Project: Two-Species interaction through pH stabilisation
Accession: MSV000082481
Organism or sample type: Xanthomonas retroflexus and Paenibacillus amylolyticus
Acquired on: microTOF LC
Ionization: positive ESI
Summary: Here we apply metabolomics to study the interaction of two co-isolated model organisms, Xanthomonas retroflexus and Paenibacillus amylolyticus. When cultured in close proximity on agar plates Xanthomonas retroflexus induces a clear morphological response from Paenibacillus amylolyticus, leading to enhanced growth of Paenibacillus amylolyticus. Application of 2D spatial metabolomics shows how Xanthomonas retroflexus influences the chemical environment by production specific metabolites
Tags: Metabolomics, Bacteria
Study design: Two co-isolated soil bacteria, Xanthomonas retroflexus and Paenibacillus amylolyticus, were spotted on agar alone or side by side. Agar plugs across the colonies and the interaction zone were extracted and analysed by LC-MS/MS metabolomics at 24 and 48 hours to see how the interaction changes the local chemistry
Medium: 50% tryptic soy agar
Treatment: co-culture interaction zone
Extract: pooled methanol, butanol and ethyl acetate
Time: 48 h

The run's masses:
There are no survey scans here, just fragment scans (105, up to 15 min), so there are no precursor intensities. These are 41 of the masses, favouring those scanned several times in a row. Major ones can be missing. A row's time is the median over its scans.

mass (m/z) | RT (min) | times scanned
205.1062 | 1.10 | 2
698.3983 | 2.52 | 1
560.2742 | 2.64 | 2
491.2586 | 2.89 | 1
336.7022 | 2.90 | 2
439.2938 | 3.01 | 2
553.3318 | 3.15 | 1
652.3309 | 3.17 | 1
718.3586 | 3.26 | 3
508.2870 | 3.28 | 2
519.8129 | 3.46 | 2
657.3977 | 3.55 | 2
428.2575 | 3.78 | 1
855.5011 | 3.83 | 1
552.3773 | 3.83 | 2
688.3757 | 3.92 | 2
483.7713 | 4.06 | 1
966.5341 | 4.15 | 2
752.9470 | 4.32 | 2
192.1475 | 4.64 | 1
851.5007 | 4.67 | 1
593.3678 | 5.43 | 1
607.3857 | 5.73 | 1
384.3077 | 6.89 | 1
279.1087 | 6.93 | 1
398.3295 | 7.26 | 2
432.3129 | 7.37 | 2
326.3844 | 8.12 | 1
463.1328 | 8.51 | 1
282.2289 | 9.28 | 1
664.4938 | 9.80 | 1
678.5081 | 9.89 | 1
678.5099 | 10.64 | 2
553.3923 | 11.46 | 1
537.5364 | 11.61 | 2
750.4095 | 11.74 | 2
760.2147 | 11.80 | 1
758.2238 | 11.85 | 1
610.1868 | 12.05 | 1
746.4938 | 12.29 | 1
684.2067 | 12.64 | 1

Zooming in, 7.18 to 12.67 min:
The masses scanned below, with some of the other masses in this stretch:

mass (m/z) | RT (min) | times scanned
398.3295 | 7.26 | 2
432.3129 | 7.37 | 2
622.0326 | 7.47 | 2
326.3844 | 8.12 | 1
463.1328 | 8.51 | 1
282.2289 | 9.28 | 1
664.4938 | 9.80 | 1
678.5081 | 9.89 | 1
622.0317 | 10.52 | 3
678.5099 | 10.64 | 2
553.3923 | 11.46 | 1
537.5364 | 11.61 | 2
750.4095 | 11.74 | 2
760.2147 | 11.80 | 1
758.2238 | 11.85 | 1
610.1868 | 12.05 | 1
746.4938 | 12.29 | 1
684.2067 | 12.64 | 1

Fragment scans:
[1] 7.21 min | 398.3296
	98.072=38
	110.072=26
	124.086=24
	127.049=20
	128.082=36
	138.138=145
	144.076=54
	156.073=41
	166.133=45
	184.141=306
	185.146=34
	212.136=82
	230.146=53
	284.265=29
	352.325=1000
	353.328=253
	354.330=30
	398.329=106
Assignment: Tentative composition C23H44NO4+.
Annotated peaks:
  398.329 C23H44NO4+ precursor
  352.325 C22H42NO2+

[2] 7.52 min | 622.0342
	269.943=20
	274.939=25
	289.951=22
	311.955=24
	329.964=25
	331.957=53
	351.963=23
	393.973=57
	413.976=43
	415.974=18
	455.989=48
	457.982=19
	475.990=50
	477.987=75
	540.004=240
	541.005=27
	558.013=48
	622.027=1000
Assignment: Reads as inorganic or metal-containing ion. A better scan would help confirm this.

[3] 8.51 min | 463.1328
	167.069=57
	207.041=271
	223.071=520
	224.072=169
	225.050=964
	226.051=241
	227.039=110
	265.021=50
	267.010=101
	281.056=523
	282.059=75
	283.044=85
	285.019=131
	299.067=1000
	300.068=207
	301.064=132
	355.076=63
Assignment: Tentative composition C23H22F3N2O3S+. A better scan would help confirm this.

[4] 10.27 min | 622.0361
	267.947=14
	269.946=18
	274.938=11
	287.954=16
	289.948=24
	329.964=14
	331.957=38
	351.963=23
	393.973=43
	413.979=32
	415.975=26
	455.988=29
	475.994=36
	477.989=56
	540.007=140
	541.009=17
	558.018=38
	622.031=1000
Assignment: Reads as inorganic or metal-containing ion. A better scan would help confirm this.

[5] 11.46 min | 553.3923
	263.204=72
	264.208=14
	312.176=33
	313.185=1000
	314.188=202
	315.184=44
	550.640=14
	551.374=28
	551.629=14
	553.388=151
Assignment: C30H58NaO5S+; most likely C30H58O5S as [M+Na]+. No structure assigned.
Chance of each structure for C30H58O5S [M+Na]+:
  Didodecyl 3,3'-sulphinylbispropionate, CCCCCCCCCCCCOC(=O)CC[S+]([O-])CCC(=O)OCCCCCCCCCCCC (0.37)
  not listed (0.63)

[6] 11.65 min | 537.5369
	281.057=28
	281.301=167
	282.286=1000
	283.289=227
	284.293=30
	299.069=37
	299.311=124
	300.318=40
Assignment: The ion is C34H69N2O2+. Much of the strong signal is not assigned to this ion.

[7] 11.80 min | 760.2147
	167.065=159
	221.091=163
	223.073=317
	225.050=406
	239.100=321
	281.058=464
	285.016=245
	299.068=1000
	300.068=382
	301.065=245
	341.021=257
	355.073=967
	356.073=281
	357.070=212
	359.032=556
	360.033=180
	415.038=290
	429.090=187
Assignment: Reads as siloxane background ion. A better scan would help confirm this.

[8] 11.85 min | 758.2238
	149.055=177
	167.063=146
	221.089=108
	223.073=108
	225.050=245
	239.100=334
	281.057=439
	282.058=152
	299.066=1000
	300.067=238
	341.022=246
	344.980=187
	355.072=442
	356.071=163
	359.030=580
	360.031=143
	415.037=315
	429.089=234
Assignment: Reads as siloxane background ion. A better scan would help confirm this.

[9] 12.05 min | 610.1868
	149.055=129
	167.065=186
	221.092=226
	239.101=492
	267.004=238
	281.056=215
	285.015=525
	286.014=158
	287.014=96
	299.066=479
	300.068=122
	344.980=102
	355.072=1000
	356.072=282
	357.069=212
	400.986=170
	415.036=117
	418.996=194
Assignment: Reads as siloxane background ion. A better scan would help confirm this.

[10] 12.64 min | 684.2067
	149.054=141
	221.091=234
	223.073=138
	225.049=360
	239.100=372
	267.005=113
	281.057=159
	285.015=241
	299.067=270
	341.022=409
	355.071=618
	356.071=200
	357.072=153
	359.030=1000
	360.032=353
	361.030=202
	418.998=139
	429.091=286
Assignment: Reads as siloxane background ion.

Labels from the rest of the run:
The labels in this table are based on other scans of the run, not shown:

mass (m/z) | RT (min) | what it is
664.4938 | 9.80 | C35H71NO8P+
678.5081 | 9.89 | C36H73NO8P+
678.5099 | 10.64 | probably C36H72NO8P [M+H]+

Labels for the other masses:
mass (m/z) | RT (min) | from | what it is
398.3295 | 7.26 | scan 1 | tentatively C23H44NO4+
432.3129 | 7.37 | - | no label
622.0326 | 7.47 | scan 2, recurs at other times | probably an inorganic or metal-containing ion (perhaps background, or a peak's tail)
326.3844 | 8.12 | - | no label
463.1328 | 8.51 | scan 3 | tentatively C23H22F3N2O3S+
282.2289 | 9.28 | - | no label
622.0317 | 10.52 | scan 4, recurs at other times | probably an inorganic or metal-containing ion (perhaps background, or a peak's tail)
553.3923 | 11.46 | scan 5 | probably C30H58O5S [M+Na]+
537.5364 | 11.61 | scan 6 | probably C34H69N2O2+ (the spectrum may be mixed)
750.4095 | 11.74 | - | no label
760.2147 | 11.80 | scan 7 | probably a siloxane background ion
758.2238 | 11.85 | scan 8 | probably a siloxane background ion
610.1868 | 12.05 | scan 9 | probably a siloxane background ion
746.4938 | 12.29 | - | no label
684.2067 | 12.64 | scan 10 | probably a siloxane background ion